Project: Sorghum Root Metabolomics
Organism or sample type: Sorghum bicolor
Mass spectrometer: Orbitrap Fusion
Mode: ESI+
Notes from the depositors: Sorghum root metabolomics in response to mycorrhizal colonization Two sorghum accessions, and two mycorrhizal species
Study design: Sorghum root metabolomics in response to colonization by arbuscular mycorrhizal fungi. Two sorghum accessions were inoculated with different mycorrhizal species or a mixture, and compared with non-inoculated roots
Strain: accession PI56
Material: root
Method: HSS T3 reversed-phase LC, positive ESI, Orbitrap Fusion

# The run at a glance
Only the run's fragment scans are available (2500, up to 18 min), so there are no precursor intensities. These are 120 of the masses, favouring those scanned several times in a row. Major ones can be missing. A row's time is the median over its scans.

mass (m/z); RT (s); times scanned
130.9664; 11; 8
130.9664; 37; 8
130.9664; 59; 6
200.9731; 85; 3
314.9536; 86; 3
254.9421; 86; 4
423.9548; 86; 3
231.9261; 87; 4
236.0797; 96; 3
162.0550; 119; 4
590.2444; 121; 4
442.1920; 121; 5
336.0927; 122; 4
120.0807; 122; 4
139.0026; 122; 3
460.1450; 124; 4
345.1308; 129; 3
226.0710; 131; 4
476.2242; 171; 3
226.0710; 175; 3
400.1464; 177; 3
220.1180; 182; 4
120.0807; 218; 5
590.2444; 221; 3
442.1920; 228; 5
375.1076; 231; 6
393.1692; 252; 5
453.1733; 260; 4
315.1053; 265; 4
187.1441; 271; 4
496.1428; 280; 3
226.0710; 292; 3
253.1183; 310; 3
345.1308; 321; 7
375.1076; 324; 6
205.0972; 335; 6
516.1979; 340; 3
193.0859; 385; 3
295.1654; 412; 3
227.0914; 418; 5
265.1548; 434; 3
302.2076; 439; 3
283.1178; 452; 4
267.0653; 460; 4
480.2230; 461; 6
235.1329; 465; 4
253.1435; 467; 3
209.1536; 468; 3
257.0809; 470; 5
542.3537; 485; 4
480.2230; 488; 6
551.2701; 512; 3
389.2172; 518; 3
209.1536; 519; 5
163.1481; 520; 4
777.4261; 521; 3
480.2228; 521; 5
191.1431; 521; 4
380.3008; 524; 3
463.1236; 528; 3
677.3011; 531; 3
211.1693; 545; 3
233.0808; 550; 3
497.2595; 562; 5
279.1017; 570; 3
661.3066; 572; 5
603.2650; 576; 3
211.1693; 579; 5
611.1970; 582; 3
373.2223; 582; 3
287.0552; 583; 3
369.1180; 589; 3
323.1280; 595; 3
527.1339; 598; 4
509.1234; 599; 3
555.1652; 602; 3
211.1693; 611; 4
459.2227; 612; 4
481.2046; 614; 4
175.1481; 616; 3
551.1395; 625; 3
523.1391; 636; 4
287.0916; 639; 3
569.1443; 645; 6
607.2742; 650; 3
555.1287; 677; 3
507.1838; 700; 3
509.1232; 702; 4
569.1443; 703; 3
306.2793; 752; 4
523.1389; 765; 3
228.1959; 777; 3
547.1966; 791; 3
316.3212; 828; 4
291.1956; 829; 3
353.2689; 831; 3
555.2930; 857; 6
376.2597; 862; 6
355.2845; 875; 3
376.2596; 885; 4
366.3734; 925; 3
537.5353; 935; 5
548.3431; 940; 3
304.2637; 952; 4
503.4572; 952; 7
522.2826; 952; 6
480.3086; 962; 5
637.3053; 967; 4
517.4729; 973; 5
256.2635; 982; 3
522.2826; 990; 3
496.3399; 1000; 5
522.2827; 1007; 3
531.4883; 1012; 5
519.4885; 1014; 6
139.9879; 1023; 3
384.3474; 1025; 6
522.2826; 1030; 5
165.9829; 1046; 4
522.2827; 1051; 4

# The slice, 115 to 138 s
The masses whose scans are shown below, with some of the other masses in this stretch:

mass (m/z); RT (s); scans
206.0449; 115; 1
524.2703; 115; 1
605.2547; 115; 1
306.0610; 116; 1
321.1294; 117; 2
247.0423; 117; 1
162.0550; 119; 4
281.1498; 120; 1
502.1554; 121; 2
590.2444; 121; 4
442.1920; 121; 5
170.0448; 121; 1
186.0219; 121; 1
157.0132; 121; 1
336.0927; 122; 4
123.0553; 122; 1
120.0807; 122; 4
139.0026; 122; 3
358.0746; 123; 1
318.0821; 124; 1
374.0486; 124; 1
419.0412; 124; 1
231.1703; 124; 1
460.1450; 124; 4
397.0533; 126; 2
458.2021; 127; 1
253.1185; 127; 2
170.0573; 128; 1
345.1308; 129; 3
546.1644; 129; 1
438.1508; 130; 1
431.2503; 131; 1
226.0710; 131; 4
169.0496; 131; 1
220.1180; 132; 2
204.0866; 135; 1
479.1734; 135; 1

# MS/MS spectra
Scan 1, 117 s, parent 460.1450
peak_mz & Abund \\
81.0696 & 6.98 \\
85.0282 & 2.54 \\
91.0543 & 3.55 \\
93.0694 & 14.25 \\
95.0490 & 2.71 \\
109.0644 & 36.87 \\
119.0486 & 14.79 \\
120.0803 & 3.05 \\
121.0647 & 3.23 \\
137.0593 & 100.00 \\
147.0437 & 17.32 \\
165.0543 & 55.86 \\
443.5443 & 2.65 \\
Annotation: Formula only (level 4): C19H22O12, [M+NH4]+.
Fragment ions: 81.0696 C6H9+ | 93.0694 C7H9+ | 109.0644 C7H9O+ | 119.0486 C8H7O+ | 137.0593 C8H9O2+ | 147.0437 C9H7O2+ | 165.0543 C9H9O3+

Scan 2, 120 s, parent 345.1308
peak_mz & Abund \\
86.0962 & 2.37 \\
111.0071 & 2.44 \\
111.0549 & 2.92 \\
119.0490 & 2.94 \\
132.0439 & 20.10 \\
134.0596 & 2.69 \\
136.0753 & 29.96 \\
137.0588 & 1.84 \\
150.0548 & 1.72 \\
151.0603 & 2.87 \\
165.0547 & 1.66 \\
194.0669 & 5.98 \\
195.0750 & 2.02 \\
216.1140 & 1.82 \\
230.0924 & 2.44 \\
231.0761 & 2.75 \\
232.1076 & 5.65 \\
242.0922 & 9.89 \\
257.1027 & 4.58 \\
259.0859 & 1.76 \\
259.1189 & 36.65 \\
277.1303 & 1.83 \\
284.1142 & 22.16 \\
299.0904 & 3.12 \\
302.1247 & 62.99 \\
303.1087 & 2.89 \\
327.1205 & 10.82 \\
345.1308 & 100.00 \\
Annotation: Probably not a sample metabolite as such: calcium adduct ion, CaC11H26N2O6Na+.

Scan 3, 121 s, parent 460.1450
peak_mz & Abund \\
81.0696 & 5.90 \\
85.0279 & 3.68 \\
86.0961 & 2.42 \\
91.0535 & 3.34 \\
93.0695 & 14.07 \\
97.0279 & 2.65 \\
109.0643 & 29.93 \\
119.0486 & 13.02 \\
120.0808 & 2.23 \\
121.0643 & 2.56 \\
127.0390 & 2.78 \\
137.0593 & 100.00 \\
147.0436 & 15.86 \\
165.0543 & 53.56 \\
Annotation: C19H26NO12+ fits the precursor's mass; [M+NH4]+ of C19H22O12. Structure not assigned.
Fragment ions: 81.0696 C6H9+ | 93.0695 C7H9+ | 109.0643 C7H9O+ | 119.0486 C8H7O+ | 137.0593 C8H9O2+ | 147.0436 C9H7O2+ | 165.0543 C9H9O3+

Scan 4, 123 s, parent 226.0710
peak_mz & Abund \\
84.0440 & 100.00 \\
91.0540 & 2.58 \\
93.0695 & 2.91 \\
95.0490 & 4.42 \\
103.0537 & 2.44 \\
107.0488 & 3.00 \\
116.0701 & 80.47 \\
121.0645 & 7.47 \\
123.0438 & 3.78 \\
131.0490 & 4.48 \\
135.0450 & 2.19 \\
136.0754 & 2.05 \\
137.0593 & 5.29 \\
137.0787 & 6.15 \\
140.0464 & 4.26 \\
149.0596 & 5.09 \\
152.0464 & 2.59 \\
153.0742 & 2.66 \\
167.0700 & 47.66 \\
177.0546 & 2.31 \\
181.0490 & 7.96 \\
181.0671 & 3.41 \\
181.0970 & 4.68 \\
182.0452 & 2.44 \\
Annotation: Ion formula probably C10H12NO5+.
Fragment ions: 84.0440 C4H6NO+ | 95.0490 C6H7O+ | 121.0645 C8H9O+ | 131.0490 C9H7O+ loss of CH5NO4 | 137.0593 C8H9O2+ loss of C2H3NO3 | 149.0596 C9H9O2+ loss of CH3NO3 | 167.0700 C9H11O3+ loss of CHNO2 | 181.0490 C9H9O4+ loss of CH3NO

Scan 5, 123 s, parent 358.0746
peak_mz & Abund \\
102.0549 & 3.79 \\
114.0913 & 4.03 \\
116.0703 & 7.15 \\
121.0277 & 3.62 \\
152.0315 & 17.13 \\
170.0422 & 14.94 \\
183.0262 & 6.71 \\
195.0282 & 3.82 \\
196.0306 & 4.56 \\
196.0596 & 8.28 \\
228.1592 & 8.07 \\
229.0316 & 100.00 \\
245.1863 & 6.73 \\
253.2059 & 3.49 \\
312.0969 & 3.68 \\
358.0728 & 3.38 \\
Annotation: Likely formula C12H17NO10 ([M+Na]+, ion C12H17NNaO10+). Likely class: Carboxylic acids and derivatives.
Fragment ions: 114.0913 C6H12NO+ | 116.0703 C5H10NO2+ | 152.0315 C5H7NNaO3+ | 170.0422 C5H9NNaO4+ | 183.0262 C6H8NaO5+ | 196.0596 C9H10NO4+ | 229.0316 C7H10NaO7+ | 358.0728 precursor
Chance of each structure for C12H17NO10 [M+Na]+: COC(=O)CC(O)(CC(=O)O)C(=O)NC(CCC(=O)O)C(=O)O (in silico), p=13% | COC(=O)C(O)(CC(=O)O)CC(=O)NC(CCC(=O)O)C(=O)O (in silico), p=9% | not listed, p=78%

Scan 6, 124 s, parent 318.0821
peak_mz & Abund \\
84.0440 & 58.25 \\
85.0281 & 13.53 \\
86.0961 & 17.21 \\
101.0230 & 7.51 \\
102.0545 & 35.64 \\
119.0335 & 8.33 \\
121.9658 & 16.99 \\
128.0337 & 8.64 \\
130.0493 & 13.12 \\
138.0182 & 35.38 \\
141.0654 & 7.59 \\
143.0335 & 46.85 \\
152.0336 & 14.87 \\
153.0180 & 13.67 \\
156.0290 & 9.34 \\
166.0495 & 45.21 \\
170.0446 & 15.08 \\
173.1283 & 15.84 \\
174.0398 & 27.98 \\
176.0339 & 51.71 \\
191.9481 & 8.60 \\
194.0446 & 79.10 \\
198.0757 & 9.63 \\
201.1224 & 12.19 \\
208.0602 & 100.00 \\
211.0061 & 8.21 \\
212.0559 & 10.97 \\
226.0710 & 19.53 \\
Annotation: The ion is C12H16NO9+. Likely class: Carboxylic acids and derivatives.
Fragment ions: 84.0440 C4H6NO+ | 85.0281 C4H5O2+ | 86.0961 C5H12N+ | 101.0230 C4H5O3+ | 102.0545 C4H8NO2+ | 119.0335 C4H7O4+ | 128.0337 C5H6NO3+ | 130.0493 C5H8NO3+ | 138.0182 C6H4NO3+ | 143.0335 C6H7O4+ | 152.0336 C7H6NO3+ | 153.0180 C7H5O4+ | 156.0290 C6H6NO4+ | 166.0495 C8H8NO3+ | 170.0446 C7H8NO4+ | 174.0398 C6H8NO5+ | 176.0339 C9H6NO3+ | 194.0446 C9H8NO4+ | 198.0757 C9H12NO4+ | 208.0602 C10H10NO4+ | 226.0710 C10H12NO5+ loss of C2H4O4

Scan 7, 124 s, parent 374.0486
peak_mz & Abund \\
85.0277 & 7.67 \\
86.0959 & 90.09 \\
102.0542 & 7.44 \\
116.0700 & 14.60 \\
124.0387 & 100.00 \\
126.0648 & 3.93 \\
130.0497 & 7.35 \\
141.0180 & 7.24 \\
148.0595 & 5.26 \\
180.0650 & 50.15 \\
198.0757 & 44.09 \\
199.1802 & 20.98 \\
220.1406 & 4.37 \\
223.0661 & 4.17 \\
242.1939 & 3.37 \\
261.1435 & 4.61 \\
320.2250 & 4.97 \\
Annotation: Elutes with scan 5, and together they fit one molecule, C12H17NO10, as [M+Na]+ there and [M+K]+ here. That would make the ion C12H17KNO10+.
Fragment ions: 85.0277 C4H5O2+ | 86.0959 C5H12N+ | 102.0542 C4H8NO2+ | 116.0700 C5H10NO2+ | 124.0387 C6H6NO2+ | 130.0497 C5H8NO3+ | 141.0180 C6H5O4+ | 148.0595 C5H10NO4+ | 180.0650 C9H10NO3+ | 198.0757 C9H12NO4+

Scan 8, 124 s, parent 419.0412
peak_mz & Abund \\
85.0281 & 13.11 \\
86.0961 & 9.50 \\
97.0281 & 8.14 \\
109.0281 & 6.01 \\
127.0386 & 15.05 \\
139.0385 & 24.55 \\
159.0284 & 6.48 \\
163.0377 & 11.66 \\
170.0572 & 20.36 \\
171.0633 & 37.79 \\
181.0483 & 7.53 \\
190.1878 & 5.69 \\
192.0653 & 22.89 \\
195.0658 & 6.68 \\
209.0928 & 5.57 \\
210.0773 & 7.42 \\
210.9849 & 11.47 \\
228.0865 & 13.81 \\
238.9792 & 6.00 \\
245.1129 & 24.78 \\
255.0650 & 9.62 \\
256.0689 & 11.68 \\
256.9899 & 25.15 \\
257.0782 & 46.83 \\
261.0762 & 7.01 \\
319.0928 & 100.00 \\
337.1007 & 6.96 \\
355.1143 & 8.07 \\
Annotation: Small ions: 159.0284 C6H7O5+, 139.0385 C7H7O3+, 127.0386 C6H7O3+, 109.0281 C6H5O2+, 97.0281 C5H5O2+, 86.0961 C5H12N+, 85.0281 C4H5O2+.

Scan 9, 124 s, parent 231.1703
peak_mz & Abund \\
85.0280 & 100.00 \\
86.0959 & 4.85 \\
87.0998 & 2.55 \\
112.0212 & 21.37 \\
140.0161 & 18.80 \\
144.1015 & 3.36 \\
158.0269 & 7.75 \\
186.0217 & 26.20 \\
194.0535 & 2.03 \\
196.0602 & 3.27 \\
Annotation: Ion formula probably C11H23N2O3+. This spectrum alone may not be enough to confirm it.
Fragment ions: 85.0280 C4H5O2+ | 86.0959 C5H12N+
Chance of each structure for C11H22N2O3 [M+H]+: H-Ile-Val-OH, CCC(C)C(N)C(=O)NC(C(=O)O)C(C)C, p=8% | Leucylvaline, CC(C)CC(N)C(=O)NC(C(=O)O)C(C)C, p=4% | not listed, p=88%

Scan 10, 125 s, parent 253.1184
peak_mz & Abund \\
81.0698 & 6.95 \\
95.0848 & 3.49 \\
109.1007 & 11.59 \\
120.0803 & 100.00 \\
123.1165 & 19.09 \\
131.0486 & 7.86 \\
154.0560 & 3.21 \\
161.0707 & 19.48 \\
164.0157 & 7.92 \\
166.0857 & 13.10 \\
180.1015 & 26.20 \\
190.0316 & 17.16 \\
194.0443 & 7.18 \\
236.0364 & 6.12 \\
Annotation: [M+H]+ of C12H16N2O4; a weak lead is Ser-phe, NC(CO)C(=O)NC(Cc1ccccc1)C(=O)O or something close to it. Likely class: Carboxylic acids and derivatives.
Fragment ions: 81.0698 C6H9+ | 109.1007 C8H13+ | 120.0803 C8H10N+ | 123.1165 C9H15+ | 131.0486 C9H7O+ | 161.0707 C9H9N2O+ loss of C3H8O3 | 166.0857 C9H12NO2+ loss of C3H5NO2 | 180.1015 C10H14NO2+ loss of C2H3NO2 | 194.0443 C9H8NO4+ loss of C3H9N
Chance of each structure for C12H16N2O4 [M+H]+: Ser-phe, NC(CO)C(=O)NC(Cc1ccccc1)C(=O)O, p=13% | H-Phe-Ser-OH, NC(Cc1ccccc1)C(=O)NC(CO)C(=O)O, p=6% | not listed, p=81%

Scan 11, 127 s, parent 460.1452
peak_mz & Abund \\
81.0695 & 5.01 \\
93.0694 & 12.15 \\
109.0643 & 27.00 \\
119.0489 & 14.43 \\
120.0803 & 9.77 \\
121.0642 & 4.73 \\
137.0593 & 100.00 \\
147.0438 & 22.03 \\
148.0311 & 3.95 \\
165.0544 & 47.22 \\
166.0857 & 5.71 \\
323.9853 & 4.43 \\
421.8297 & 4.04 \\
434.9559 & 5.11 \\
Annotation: Ion C19H26NO12+; neutral C19H22O12, RDBE 9; structure open.
Fragment ions: 81.0695 C6H9+ | 93.0694 C7H9+ | 109.0643 C7H9O+ | 119.0489 C8H7O+ | 121.0642 C8H9O+ | 137.0593 C8H9O2+ | 147.0438 C9H7O2+ | 165.0544 C9H9O3+ | 166.0857 C9H12NO2+

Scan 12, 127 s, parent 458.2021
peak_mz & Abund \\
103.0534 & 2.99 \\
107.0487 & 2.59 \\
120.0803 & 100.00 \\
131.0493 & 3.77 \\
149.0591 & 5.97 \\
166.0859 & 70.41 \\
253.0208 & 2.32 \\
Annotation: Ion formula probably C21H32NO10+. Likely class: Carboxylic acids and derivatives.
Fragment ions: 120.0803 C8H10N+ | 149.0591 C9H9O2+ | 166.0859 C9H12NO2+

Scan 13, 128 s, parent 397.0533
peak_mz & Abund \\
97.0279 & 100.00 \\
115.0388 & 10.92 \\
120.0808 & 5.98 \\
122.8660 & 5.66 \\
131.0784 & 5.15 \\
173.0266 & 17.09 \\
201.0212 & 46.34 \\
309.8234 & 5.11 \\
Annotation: Ranked ion formulas (unconfirmed): C16H17N2O6S2+ 0.09. Small ions: 120.0808 C8H10N+, 115.0388 C5H7O3+, 97.0279 C5H5O2+.

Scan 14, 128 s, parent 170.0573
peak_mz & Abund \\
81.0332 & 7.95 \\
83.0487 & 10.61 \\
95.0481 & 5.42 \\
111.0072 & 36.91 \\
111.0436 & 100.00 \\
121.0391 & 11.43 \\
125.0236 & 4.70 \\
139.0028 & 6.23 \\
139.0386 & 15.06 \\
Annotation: Ranked ion formulas (unconfirmed): C4H13NO4P+ 0.28. Small ions: 139.0386 C7H7O3+, 111.0436 C6H7O2+, 111.0072 C5H3O3+, 81.0332 C5H5O+.

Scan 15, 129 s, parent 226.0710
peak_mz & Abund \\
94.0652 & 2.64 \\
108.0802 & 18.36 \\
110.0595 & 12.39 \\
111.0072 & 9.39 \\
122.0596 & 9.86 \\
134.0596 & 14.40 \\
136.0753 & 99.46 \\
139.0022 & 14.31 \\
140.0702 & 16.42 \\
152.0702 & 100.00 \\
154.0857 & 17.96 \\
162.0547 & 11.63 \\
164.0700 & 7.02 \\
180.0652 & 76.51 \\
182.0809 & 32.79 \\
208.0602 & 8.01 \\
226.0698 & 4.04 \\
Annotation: The ion is C10H12NO5+.
Fragment ions: 108.0802 C7H10N+ | 110.0595 C6H8NO+ | 111.0072 C5H3O3+ | 122.0596 C7H8NO+ | 134.0596 C8H8NO+ loss of C2H4O4 | 136.0753 C8H10NO+ loss of C2H2O4 | 140.0702 C7H10NO2+ loss of C3H2O3 | 152.0702 C8H10NO2+ loss of C2H2O3 | 154.0857 C8H12NO2+ loss of C2O3 | 162.0547 C9H8NO2+ loss of CH2O2 + H2O | 164.0700 C9H10NO2+ loss of CH2O3 | 180.0652 C9H10NO3+ loss of CH2O2 | 182.0809 C9H12NO3+ loss of CO2 | 208.0602 C10H10NO4+ loss of H2O | 226.0698 precursor

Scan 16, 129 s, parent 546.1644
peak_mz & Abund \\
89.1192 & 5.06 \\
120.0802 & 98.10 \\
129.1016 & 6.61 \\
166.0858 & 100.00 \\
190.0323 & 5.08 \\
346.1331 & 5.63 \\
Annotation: Small ions: 166.0858 C9H12NO2+, 129.1016 C6H13N2O+, 120.0802 C8H10N+. Possible markers: 120.0802 (phenylalanine immonium).

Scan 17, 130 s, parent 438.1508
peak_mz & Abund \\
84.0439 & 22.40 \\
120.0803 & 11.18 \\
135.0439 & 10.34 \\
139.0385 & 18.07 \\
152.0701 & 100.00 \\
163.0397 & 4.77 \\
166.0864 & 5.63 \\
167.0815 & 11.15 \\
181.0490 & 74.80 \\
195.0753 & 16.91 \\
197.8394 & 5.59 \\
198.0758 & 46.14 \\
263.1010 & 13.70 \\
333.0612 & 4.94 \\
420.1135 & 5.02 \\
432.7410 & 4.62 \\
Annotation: The ion is C19H24N3O9+. Likely class: Polypeptides.
Fragment ions: 84.0439 C4H6NO+ | 120.0803 C8H10N+ | 135.0439 C8H7O2+ | 139.0385 C7H7O3+ | 152.0701 C8H10NO2+ | 166.0864 C9H12NO2+ | 167.0815 C8H11N2O2+ | 181.0490 C9H9O4+ | 195.0753 C9H11N2O3+ | 198.0758 C9H12NO4+ | 263.1010 C13H15N2O4+

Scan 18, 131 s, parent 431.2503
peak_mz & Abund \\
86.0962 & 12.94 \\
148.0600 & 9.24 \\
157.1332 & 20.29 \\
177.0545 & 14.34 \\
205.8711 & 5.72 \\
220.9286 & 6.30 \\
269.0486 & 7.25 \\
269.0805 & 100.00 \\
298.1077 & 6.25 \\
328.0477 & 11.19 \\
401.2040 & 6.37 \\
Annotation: Ion formula probably C19H35N4O7+. This spectrum alone may not be enough to confirm it. Much of the strong signal is not assigned to this ion.

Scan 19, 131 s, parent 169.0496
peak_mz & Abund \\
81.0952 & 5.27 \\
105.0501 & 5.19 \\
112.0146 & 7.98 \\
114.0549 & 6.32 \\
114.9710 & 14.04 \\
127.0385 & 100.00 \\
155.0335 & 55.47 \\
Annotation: Likely formula C8H8O4 ([M+H]+, ion C8H9O4+).
Fragment ions: 127.0385 C6H7O3+ loss of C2H2O | 155.0335 C7H7O4+ loss of CH2
Chance of each structure for C8H8O4 [M+H]+: 2,6-Dimethoxyquinone, COC1=CC(=O)C=C(OC)C1=O, p=14% | 2,5-Dimethoxy-1,4-benzoquinone, COC1=CC(=O)C(OC)=CC1=O, p=4% | not listed, p=82%

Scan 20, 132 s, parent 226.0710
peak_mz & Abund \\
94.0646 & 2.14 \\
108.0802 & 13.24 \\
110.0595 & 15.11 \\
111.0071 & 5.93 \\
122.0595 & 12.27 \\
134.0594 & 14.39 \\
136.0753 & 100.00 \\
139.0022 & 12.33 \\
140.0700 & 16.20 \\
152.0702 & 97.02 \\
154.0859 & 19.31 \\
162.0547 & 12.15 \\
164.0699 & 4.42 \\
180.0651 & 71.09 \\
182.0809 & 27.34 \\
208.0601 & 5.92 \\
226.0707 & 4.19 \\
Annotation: The ion is C10H12NO5+.
Fragment ions: 108.0802 C7H10N+ | 110.0595 C6H8NO+ | 111.0071 C5H3O3+ | 122.0595 C7H8NO+ | 134.0594 C8H8NO+ loss of C2H4O4 | 136.0753 C8H10NO+ loss of C2H2O4 | 140.0700 C7H10NO2+ loss of C3H2O3 | 152.0702 C8H10NO2+ loss of C2H2O3 | 154.0859 C8H12NO2+ loss of C2O3 | 162.0547 C9H8NO2+ loss of CH2O2 + H2O | 164.0699 C9H10NO2+ loss of CH2O3 | 180.0651 C9H10NO3+ loss of CH2O2 | 182.0809 C9H12NO3+ loss of CO2 | 208.0601 C10H10NO4+ loss of H2O | 226.0707 precursor

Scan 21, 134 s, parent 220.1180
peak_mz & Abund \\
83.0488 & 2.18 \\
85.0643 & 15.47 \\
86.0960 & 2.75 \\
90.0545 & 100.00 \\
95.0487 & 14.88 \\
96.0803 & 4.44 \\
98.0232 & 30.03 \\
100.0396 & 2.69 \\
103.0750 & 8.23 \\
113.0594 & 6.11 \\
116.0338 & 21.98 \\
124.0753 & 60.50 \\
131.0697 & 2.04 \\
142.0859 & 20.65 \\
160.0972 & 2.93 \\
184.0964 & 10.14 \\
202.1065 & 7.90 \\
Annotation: [M+H]+, C9H17NO5, C(O)C(C)(C)C(O)C(=O)NCCC(=O)O, pantothenic acid [level 2]. (Organic oxygen compounds / Organooxygen compounds).
Fragment ions: 85.0643 C5H9O+ | 90.0545 C3H8NO2+ | 95.0487 C6H7O+ | 98.0232 C4H4NO2+ | 116.0338 C4H6NO3+ | 124.0753 C7H10NO+ | 142.0859 C7H12NO2+ loss of C2H6O3 | 184.0964 C9H14NO3+ loss of 2 H2O | 202.1065 C9H16NO4+ loss of H2O

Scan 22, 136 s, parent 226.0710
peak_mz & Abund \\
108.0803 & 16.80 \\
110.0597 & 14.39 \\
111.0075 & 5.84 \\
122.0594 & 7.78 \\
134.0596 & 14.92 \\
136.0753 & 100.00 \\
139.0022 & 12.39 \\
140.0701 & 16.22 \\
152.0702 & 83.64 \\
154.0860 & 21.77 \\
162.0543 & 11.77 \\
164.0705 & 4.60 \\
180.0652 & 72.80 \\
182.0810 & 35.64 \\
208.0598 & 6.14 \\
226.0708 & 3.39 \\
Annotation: Likely formula C10H11NO5 ([M+H]+, ion C10H12NO5+).
Fragment ions: 108.0803 C7H10N+ | 110.0597 C6H8NO+ | 111.0075 C5H3O3+ | 122.0594 C7H8NO+ | 134.0596 C8H8NO+ loss of C2H4O4 | 136.0753 C8H10NO+ loss of C2H2O4 | 140.0701 C7H10NO2+ loss of C3H2O3 | 152.0702 C8H10NO2+ loss of C2H2O3 | 154.0860 C8H12NO2+ loss of C2O3 | 162.0543 C9H8NO2+ loss of CH2O2 + H2O | 164.0705 C9H10NO2+ loss of CH2O3 | 180.0652 C9H10NO3+ loss of CH2O2 | 182.0810 C9H12NO3+ loss of CO2 | 208.0598 C10H10NO4+ loss of H2O | 226.0708 precursor

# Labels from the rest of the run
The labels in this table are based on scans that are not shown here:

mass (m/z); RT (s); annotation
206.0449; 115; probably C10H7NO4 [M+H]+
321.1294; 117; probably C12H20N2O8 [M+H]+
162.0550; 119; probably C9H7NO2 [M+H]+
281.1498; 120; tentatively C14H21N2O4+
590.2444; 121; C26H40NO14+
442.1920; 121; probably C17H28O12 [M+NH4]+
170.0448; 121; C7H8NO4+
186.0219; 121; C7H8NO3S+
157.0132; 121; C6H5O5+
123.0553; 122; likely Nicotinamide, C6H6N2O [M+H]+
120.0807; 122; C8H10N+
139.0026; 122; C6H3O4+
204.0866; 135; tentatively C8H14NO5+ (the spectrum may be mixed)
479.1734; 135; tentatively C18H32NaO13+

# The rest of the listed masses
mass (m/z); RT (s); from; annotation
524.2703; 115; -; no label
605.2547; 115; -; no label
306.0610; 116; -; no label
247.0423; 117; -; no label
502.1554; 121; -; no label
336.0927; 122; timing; probably [M+H]+ of the molecule that gives 358.0746 (C12H17NO10)
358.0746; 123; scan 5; probably C12H17NO10 [M+Na]+
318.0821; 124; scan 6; C12H16NO9+
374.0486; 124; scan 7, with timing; probably [M+K]+ of the molecule that gives 358.0746 (C12H17NO10)
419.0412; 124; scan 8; no label
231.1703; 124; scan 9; tentatively C11H23N2O3+
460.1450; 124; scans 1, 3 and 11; probably C19H22O12 [M+NH4]+
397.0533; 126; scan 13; no label
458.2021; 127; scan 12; tentatively C21H32NO10+
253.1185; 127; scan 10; tentatively Ser-phe or an isomer, C12H16N2O4 [M+H]+
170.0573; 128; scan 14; no label
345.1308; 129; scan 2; probably a calcium adduct ion
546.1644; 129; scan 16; no label
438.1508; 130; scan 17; C19H24N3O9+
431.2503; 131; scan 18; tentatively C19H35N4O7+ (the spectrum may be mixed)
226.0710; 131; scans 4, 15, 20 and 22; probably C10H11NO5 [M+H]+
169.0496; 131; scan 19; probably C8H8O4 [M+H]+
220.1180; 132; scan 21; putatively pantothenic acid, C9H17NO5 [M+H]+

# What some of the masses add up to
- At 123 s, 3 masses probably come from one molecule, C12H17NO10: 358.0746 [M+Na]+, 336.0927 [M+H]+ and 374.0486 [M+K]+.